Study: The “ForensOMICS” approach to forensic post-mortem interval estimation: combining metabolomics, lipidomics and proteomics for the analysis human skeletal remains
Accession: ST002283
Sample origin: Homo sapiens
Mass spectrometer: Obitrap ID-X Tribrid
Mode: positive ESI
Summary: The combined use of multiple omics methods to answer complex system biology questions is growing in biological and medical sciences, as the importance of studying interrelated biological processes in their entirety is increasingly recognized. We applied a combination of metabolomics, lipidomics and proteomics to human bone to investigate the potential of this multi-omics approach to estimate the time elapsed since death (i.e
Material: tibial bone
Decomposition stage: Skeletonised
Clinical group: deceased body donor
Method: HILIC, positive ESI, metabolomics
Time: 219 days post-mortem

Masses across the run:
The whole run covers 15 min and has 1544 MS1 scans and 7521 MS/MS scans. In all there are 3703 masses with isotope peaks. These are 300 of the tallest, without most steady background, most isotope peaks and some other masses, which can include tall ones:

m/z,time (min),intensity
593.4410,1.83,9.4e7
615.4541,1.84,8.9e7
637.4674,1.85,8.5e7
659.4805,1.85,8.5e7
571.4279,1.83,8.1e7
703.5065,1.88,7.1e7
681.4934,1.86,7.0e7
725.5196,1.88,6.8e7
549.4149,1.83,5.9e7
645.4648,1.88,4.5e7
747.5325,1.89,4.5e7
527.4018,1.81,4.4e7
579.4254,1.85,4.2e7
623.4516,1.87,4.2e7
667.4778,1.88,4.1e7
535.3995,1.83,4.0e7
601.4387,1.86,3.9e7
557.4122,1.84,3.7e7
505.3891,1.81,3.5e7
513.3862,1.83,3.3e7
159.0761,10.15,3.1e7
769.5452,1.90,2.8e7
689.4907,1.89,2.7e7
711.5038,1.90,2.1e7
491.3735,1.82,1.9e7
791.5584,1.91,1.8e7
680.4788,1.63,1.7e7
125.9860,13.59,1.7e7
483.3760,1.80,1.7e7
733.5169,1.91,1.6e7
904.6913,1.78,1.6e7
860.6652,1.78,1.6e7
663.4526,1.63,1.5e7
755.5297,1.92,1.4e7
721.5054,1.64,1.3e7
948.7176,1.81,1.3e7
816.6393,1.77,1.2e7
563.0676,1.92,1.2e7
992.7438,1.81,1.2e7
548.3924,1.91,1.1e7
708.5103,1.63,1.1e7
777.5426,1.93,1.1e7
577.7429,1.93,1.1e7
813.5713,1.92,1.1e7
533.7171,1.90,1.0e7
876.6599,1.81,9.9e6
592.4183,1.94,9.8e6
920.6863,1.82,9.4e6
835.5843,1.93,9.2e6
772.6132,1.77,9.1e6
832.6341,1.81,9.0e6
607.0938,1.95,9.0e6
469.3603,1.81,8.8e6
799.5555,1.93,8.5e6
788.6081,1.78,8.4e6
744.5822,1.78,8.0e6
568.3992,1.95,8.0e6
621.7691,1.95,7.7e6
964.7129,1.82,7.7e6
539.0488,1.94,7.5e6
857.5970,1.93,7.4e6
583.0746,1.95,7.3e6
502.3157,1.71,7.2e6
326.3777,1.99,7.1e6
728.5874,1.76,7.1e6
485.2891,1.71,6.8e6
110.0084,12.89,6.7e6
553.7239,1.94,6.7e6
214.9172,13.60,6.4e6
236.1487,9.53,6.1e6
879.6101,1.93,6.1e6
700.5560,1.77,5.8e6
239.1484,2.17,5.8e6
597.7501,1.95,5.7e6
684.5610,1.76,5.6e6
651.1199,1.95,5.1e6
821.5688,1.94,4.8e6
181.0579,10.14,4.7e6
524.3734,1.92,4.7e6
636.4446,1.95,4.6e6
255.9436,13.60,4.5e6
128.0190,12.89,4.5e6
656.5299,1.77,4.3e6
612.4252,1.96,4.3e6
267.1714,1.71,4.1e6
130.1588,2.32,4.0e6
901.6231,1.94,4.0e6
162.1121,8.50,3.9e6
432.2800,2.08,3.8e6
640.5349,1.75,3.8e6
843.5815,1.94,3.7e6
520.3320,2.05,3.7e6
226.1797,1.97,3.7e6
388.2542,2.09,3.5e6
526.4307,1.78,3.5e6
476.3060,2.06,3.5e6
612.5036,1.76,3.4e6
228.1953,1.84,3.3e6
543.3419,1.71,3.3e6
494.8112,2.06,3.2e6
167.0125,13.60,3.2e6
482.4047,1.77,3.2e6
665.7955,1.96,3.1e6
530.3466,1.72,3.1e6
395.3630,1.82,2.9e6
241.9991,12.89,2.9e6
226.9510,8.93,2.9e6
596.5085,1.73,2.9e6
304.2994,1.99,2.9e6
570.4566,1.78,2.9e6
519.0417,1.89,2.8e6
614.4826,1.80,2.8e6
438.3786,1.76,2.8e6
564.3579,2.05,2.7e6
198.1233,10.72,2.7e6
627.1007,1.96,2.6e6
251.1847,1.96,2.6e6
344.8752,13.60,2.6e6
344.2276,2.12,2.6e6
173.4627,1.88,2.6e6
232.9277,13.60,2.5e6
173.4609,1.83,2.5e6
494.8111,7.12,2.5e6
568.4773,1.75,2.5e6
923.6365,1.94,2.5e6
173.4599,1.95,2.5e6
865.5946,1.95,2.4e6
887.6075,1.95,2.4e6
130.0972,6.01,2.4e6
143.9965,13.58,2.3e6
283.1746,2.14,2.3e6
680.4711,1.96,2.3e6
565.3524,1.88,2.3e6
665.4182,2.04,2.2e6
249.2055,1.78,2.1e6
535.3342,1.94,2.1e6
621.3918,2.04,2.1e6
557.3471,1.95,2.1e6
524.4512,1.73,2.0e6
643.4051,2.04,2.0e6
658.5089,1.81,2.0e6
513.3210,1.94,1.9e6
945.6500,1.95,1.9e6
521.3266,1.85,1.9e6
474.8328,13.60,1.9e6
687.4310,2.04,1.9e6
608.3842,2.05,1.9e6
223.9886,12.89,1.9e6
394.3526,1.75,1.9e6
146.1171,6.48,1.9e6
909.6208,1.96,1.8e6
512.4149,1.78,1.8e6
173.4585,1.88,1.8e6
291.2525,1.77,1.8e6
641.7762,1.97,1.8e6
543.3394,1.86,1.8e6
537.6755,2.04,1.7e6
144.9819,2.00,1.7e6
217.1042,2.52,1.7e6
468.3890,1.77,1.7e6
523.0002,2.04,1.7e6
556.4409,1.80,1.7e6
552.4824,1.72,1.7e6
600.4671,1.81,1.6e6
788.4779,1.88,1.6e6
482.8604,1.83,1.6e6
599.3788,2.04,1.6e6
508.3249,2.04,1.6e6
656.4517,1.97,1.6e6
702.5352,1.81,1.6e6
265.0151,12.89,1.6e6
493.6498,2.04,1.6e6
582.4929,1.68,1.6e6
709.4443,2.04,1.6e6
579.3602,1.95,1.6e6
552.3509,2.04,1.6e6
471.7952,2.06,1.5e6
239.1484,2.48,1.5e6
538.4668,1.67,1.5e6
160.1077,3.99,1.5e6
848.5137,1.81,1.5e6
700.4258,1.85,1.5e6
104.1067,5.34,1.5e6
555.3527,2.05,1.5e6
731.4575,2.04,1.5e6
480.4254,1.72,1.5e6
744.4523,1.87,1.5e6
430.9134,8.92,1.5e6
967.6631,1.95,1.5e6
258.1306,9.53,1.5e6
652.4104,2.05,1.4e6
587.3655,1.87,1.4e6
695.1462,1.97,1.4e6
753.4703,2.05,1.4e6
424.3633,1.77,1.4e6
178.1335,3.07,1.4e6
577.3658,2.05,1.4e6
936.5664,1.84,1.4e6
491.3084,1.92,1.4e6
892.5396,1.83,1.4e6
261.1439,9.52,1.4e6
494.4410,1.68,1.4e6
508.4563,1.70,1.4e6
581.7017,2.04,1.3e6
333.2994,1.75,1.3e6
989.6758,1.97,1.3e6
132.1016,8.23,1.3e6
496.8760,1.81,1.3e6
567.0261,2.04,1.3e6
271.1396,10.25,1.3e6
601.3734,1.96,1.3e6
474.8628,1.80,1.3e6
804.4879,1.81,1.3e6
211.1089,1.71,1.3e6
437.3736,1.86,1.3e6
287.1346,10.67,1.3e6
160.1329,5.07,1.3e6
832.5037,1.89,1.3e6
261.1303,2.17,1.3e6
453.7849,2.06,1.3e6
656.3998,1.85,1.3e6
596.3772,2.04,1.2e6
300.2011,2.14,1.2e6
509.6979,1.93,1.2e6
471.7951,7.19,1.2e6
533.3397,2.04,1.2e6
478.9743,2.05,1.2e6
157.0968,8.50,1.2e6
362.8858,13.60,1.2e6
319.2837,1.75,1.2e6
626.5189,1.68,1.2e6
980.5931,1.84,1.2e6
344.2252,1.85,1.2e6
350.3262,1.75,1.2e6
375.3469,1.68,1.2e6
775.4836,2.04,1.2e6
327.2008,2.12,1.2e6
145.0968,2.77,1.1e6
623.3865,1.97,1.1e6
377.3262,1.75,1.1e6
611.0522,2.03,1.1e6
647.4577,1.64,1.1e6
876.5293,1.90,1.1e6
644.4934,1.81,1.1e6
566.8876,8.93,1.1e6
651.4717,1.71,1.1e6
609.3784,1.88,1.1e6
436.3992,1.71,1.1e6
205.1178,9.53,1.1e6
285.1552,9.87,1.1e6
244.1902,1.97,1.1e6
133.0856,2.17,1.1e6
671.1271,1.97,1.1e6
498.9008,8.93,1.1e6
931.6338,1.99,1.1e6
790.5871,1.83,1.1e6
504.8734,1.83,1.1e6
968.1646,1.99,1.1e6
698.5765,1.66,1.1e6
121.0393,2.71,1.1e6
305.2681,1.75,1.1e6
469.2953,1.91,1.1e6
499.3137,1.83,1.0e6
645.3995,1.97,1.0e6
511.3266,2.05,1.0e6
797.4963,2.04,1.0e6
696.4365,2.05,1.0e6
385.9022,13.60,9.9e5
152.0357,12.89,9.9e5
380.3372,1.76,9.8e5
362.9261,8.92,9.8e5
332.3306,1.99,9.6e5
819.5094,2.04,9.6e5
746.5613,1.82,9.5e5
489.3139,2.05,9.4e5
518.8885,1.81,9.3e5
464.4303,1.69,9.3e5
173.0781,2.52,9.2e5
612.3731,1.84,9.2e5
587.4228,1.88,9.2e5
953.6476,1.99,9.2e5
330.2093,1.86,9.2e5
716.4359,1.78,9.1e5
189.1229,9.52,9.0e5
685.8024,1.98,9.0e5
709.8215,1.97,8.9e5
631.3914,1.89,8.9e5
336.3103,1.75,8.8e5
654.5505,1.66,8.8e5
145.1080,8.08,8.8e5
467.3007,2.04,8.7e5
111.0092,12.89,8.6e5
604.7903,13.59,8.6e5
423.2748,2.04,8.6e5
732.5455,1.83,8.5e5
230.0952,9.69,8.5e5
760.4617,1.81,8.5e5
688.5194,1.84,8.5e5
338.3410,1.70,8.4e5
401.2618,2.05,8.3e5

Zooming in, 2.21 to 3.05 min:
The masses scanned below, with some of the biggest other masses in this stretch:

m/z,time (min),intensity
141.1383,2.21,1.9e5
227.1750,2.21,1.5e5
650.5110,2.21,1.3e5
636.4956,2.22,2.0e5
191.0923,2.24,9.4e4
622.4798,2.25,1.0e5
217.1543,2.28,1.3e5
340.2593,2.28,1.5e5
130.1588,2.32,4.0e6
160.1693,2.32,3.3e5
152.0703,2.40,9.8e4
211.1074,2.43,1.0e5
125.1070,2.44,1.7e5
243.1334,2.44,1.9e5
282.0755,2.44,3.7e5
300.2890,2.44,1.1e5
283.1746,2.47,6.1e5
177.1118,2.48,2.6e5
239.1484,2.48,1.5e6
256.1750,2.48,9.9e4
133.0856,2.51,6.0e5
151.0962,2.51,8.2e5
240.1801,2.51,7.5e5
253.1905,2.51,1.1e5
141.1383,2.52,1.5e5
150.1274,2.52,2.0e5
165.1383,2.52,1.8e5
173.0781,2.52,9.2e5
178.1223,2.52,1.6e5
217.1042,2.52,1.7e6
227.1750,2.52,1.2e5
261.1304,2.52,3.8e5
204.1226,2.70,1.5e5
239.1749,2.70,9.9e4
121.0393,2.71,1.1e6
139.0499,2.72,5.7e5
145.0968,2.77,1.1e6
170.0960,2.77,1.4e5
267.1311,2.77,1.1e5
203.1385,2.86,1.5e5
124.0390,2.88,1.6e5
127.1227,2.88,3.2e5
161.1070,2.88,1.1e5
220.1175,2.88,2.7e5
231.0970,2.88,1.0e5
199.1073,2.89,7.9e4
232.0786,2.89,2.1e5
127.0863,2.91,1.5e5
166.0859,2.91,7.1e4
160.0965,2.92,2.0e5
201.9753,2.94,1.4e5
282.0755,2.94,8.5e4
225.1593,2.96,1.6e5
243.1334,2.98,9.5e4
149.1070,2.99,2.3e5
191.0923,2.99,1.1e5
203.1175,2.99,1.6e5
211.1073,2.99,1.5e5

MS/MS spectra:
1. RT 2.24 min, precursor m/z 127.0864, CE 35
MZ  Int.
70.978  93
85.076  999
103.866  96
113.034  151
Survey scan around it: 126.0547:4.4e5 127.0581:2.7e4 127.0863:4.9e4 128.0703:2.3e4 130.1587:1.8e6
Ion C6H11N2O+, likely [M+H]+ of C6H10N2O; structure open.
Annotated peaks:
85.076: C4H9N2+

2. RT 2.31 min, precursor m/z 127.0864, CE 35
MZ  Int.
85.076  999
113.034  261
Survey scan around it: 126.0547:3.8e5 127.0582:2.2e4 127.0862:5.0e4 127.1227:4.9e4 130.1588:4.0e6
Ion C6H11N2O+, likely [M+H]+ of C6H10N2O; structure open. This scan alone may not settle the call. The spectrum may be mixed.
Annotated peaks:
85.076: C4H9N2+

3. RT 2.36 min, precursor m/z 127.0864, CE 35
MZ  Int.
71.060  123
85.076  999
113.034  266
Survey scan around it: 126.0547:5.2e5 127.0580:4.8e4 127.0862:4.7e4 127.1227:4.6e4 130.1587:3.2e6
Ion C6H11N2O+, likely [M+H]+ of C6H10N2O; structure open.
Annotated peaks:
85.076: C4H9N2+
71.060: C3H7N2+

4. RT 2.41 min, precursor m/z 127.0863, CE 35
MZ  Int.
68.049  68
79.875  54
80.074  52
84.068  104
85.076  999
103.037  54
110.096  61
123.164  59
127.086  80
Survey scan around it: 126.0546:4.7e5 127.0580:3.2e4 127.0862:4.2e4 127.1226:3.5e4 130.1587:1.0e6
Ion C6H11N2O+, likely [M+H]+ of C6H10N2O; structure open. This scan alone may not settle the call. The spectrum may be mixed.
Annotated peaks:
127.086: C6H11N2O+ (precursor)
85.076: C4H9N2+
68.049: C4H6N+
Ranked candidates for C6H10N2O [M+H]+:
CC(=O)NC(=N)C1CC1 (in silico) (0.07)
1-(4,5-dihydro-1H-imidazol-2-yl)propan-2-one, CC(=O)CC1=NCCN1 (0.07)
none of these (0.86)

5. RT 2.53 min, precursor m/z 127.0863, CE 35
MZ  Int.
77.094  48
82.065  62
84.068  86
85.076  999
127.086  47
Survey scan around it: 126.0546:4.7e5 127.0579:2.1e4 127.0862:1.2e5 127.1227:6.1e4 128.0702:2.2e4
Ion C6H11N2O+, likely [M+H]+ of C6H10N2O; structure open.
Annotated peaks:
127.086: C6H11N2O+ (precursor)
85.076: C4H9N2+
82.065: C5H8N+

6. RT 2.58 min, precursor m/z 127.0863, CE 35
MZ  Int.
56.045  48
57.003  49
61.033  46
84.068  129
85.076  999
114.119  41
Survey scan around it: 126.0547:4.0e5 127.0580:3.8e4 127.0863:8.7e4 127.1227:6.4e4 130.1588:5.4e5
Ion C6H11N2O+, likely [M+H]+ of C6H10N2O; structure open. The spectrum may be mixed.
Annotated peaks:
85.076: C4H9N2+

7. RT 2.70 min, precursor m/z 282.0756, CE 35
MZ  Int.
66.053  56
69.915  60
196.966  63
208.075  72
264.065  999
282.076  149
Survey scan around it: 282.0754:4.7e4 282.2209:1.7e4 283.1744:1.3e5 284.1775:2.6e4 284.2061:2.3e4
Ion formula C16H12NO4+; adduct and structure open.
Annotated peaks:
282.076: C16H12NO4+ (precursor)
264.065: C16H10NO3+
208.075: C14H10NO+

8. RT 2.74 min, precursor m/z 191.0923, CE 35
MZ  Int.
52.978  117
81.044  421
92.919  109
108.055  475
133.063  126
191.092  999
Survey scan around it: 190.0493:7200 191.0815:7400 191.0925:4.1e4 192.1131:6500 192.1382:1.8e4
Ion C9H11N4O+, likely [M+H]+ of C9H10N4O; structure open.
Annotated peaks:
191.092: C9H11N4O+ (precursor)
133.063: C7H7N3+•
108.055: C5H6N3+
81.044: C4H5N2+
Ranked candidates for C9H10N4O [M+H]+:
N-[(4-aminopyrimidin-5-yl)methyl]but-2-ynamide, CC#CC(=O)NCc1cncnc1N (0.10)
4-methyl-2-(1-methylimidazol-4-yl)-1H-pyrimidin-6-one, Cc1cc(=O)[nH]c(-c2cn(C)cn2)n1 (0.03)
none of these (0.87)

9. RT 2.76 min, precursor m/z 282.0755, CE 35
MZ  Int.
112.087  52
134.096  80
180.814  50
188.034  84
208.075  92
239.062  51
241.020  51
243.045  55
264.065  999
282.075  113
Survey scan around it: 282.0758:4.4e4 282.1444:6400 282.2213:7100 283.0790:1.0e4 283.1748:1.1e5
Ion C16H12NO4+, likely [M+H]+ of C16H11NO4; structure open.
Annotated peaks:
282.075: C16H12NO4+ (precursor)
264.065: C16H10NO3+
208.075: C14H10NO+
188.034: C10H6NO3+

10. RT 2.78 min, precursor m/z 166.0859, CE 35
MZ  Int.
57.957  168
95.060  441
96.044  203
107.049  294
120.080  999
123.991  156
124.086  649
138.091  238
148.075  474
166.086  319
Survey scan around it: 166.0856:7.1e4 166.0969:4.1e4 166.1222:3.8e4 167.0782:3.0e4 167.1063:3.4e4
Ion C9H12NO2+, likely [M+H]+ of C9H11NO2; structure open.
Annotated peaks:
166.086: C9H12NO2+ (precursor)
148.075: C9H10NO+
138.091: C8H12NO+
120.080: C8H10N+
107.049: C7H7O+
96.044: C5H6NO+
Ranked candidates for C9H11NO2 [M+H]+:
Atrolactamide, CC(O)(C(N)=O)c1ccccc1 (0.18)
none of these (0.82)

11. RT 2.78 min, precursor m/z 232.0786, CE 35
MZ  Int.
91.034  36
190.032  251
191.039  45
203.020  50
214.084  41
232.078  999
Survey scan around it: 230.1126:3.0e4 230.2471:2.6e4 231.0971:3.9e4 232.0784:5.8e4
Ion formula probably C13H14NOS+.
Annotated peaks:
232.078: C13H14NOS+ (precursor)
191.039: C10H9NOS+•
190.032: C10H8NOS+

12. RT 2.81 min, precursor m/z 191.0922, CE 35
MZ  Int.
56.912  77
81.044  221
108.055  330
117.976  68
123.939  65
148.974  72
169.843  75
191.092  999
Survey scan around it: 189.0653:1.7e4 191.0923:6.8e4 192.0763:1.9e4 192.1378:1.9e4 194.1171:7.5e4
Ion formula probably C9H11N4O+.
Annotated peaks:
191.092: C9H11N4O+ (precursor)
108.055: C5H6N3+
81.044: C4H5N2+

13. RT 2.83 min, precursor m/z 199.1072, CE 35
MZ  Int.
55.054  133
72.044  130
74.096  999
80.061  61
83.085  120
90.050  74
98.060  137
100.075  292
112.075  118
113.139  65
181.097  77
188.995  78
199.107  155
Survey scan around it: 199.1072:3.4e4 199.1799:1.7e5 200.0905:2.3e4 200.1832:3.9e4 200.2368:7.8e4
Ion C9H15N2O3+, likely [M+H]+ of C9H14N2O3; structure open. The spectrum may be mixed.
Annotated peaks:
199.107: C9H15N2O3+ (precursor)
181.097: C9H13N2O2+
112.075: C6H10NO+
100.075: C5H10NO+
98.060: C5H8NO+
83.085: C6H11+
74.096: C4H12N+
72.044: C3H6NO+
55.054: C4H7+

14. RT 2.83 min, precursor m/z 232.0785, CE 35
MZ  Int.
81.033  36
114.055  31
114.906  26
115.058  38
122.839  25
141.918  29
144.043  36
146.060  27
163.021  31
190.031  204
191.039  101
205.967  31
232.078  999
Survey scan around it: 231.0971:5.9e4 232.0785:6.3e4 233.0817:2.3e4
Losses from the precursor: C3H6 to 190.031.

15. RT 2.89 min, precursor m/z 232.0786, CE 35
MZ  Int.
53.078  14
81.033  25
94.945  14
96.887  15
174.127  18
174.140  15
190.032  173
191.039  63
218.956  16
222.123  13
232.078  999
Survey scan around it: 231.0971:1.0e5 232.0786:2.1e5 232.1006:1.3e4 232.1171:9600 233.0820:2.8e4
Ion formula C13H14NOS+; adduct and structure open. This scan alone may not settle the call.
Annotated peaks:
232.078: C13H14NOS+ (precursor)
191.039: C10H9NOS+•
190.032: C10H8NOS+
81.033: C5H5O+

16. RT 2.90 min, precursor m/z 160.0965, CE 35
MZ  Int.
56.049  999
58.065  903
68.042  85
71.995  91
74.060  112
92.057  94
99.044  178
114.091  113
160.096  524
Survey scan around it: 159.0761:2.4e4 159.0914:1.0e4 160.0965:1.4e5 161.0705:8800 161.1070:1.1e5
Ion C7H14NO3+, likely [M+H]+ of C7H13NO3; structure open.
Annotated peaks:
160.096: C7H14NO3+ (precursor)
114.091: C6H12NO+
99.044: C5H7O2+
74.060: C3H8NO+
58.065: C3H8N+
56.049: C3H6N+

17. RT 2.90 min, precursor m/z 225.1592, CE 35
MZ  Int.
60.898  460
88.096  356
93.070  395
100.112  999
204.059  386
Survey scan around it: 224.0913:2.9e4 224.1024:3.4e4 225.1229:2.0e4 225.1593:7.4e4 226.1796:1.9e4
Ion formula C12H21N2O2+; adduct and structure open.
Annotated peaks:
100.112: C6H14N+
93.070: C7H9+

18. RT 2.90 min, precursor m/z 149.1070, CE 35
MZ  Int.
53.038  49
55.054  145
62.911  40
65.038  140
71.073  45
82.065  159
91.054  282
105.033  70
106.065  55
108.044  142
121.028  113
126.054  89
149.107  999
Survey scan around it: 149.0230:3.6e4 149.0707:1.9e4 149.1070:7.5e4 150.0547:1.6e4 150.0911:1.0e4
Ion formula C9H13N2+; adduct and structure open.
Annotated peaks:
149.107: C9H13N2+ (precursor)
106.065: C7H8N+
91.054: C7H7+
82.065: C5H8N+
65.038: C5H5+
55.054: C4H7+
53.038: C4H5+
Ranked candidates for C9H12N2 [M+H]+:
benzyl(ethyl)diazene, CCN=NCc1ccccc1 (0.05)
7-Methyl-1,2,3,4-tetrahydro-1,8-naphthyridine, Cc1ccc2c(n1)NCCC2 (0.05)
none of these (0.90)

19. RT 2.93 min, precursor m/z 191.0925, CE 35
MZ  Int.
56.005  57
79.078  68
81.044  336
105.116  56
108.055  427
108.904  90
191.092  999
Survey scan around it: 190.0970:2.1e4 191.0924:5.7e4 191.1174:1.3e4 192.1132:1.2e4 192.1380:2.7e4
Ion C9H11N4O+, likely [M+H]+ of C9H10N4O; structure open.
Annotated peaks:
191.092: C9H11N4O+ (precursor)
108.055: C5H6N3+
81.044: C4H5N2+

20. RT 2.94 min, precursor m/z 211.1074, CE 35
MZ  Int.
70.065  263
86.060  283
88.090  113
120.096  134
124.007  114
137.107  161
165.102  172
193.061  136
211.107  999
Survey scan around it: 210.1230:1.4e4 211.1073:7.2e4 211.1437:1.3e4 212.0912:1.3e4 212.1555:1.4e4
Ion formula C10H15N2O3+; adduct and structure open.
Annotated peaks:
211.107: C10H15N2O3+ (precursor)
165.102: C9H13N2O+
137.107: C8H13N2+
86.060: C4H8NO+
70.065: C4H8N+
Ranked candidates for C10H14N2O3 [M+H]+:
Cyclic-Pro-hyp, O=C1C2CC(O)CN2C(=O)C2CCCN12 (0.20)
Pelopurin A, O=C1C2CCCN2C(=O)C2(O)CCCN12 (0.15)
none of these (0.65)

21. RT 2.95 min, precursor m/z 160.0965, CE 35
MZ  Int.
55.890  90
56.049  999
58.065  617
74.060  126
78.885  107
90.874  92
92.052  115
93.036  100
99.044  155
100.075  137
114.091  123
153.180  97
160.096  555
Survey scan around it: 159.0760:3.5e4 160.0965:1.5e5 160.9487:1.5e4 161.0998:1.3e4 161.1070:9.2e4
Ion C7H14NO3+, likely [M+H]+ of C7H13NO3; structure open.
Annotated peaks:
160.096: C7H14NO3+ (precursor)
114.091: C6H12NO+
100.075: C5H10NO+
99.044: C5H7O2+
74.060: C3H8NO+
58.065: C3H8N+
56.049: C3H6N+

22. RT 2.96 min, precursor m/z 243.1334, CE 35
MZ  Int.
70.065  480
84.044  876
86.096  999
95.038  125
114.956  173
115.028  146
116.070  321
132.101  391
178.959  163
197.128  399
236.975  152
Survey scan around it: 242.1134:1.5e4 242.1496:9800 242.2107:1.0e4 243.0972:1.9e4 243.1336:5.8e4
Ion formula C11H19N2O4+; adduct and structure open. Likely class: Carboxylic acids and derivatives.
Annotated peaks:
197.128: C10H17N2O2+
132.101: C6H14NO2+
116.070: C5H10NO2+
86.096: C5H12N+
84.044: C4H6NO+
70.065: C4H8N+

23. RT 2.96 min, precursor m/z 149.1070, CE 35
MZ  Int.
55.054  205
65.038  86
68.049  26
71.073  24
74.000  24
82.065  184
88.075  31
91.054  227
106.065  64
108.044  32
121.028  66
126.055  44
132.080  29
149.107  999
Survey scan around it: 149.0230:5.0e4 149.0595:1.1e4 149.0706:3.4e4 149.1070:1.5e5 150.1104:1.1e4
Ion formula C9H13N2+; adduct and structure open.
Annotated peaks:
149.107: C9H13N2+ (precursor)
132.080: C9H10N+
106.065: C7H8N+
91.054: C7H7+
82.065: C5H8N+
68.049: C4H6N+
65.038: C5H5+
55.054: C4H7+
Ranked candidates for C9H12N2 [M+H]+:
benzyl(ethyl)diazene, CCN=NCc1ccccc1 (0.05)
7-Methyl-1,2,3,4-tetrahydro-1,8-naphthyridine, Cc1ccc2c(n1)NCCC2 (0.05)
none of these (0.90)

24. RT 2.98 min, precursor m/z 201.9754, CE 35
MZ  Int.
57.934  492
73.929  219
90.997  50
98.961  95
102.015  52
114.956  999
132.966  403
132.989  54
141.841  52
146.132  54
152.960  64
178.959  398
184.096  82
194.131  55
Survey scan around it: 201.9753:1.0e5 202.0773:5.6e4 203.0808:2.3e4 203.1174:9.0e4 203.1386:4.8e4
Reads as inorganic or metal-containing ion.

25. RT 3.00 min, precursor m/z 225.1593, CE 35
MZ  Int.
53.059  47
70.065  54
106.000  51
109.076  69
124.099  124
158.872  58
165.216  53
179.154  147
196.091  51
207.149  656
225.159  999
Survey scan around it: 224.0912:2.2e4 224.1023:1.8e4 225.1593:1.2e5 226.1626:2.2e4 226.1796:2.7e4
Ion C12H21N2O2+, likely [M+H]+ of C12H20N2O2; structure open.
Annotated peaks:
225.159: C12H21N2O2+ (precursor)
207.149: C12H19N2O+
179.154: C11H19N2+
109.076: C6H9N2+
70.065: C4H8N+

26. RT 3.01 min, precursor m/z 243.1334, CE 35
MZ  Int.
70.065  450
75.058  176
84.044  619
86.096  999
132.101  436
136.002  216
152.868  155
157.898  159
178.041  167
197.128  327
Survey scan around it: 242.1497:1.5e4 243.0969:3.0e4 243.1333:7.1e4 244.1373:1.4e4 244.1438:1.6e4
Ion formula C11H19N2O4+; adduct and structure open. Likely class: Carboxylic acids and derivatives.
Annotated peaks:
197.128: C10H17N2O2+
132.101: C6H14NO2+
86.096: C5H12N+
84.044: C4H6NO+
70.065: C4H8N+

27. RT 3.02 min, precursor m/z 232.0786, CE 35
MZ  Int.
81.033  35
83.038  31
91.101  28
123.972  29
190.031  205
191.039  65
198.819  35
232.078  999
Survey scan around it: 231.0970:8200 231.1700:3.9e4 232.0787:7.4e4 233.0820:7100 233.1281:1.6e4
Ion formula C13H14NOS+; adduct and structure open.
Annotated peaks:
232.078: C13H14NOS+ (precursor)
191.039: C10H9NOS+•
190.031: C10H8NOS+
81.033: C5H5O+

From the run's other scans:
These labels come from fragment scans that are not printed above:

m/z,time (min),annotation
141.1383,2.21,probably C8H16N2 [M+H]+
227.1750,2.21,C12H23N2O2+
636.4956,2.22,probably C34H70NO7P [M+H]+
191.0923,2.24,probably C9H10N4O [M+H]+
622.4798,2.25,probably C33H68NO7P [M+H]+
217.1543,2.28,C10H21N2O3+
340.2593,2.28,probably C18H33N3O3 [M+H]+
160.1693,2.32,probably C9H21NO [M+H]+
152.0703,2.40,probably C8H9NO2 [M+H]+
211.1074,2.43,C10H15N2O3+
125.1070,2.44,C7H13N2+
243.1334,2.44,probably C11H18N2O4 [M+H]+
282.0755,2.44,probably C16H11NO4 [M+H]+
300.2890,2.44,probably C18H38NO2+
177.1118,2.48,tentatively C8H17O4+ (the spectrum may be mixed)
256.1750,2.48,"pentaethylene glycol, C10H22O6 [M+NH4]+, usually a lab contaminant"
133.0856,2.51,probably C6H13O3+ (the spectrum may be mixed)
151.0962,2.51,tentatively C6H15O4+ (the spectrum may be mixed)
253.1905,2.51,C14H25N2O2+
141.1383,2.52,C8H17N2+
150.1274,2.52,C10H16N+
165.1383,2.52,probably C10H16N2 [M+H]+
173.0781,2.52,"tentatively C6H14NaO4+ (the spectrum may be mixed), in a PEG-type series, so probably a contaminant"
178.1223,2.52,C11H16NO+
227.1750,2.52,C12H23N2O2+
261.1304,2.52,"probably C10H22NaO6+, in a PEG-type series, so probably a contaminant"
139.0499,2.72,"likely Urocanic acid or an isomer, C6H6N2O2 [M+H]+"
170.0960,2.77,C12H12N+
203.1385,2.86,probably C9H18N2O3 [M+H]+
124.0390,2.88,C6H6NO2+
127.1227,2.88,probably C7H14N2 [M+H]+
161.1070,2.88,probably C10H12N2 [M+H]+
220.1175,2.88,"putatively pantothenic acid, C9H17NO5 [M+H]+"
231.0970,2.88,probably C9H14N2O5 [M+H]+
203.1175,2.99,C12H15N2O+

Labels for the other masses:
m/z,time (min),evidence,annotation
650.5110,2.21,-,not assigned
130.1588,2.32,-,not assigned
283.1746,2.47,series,"probably an ethoxylated polymer, one of a series with steps of C2H4O"
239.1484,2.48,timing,"probably [M+H]+ of the molecule that gives 256.1750 (pentaethylene glycol), usually a lab contaminant"
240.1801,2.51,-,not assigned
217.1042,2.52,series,"probably an ethoxylated polymer, one of a series with steps of C2H4O"
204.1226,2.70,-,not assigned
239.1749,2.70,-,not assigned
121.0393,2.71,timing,probably [M+H-H2O]+ of the molecule that gives 139.0499 (likely Urocanic acid or an isomer)
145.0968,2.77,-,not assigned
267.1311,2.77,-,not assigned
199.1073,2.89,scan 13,probably C9H14N2O3 [M+H]+ (the spectrum may be mixed)
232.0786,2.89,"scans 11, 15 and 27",tentatively C13H14NOS+
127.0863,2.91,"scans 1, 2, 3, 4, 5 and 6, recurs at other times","probably C6H10N2O [M+H]+ (perhaps background, or a peak's tail)"
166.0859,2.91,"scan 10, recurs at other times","probably C9H11NO2 [M+H]+ (perhaps background, or a peak's tail)"
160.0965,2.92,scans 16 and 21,probably C7H13NO3 [M+H]+
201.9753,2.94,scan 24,probably an inorganic or metal-containing ion
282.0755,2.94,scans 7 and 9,probably C16H11NO4 [M+H]+
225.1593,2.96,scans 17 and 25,probably C12H20N2O2 [M+H]+
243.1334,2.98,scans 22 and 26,C11H19N2O4+
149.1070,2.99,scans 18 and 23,C9H13N2+
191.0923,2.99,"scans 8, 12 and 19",probably C9H10N4O [M+H]+
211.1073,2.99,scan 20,C10H15N2O3+

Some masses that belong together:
- At 2.48 min, 2 masses probably come from one molecule, pentaethylene glycol (C10H22O6), usually a lab contaminant: 256.1750 [M+NH4]+ and 239.1484 [M+H]+.
- At 2.72 min, 2 masses probably come from one molecule, likely Urocanic acid or an isomer (C6H6N2O2): 139.0499 [M+H]+ and 121.0393 [M+H-H2O]+.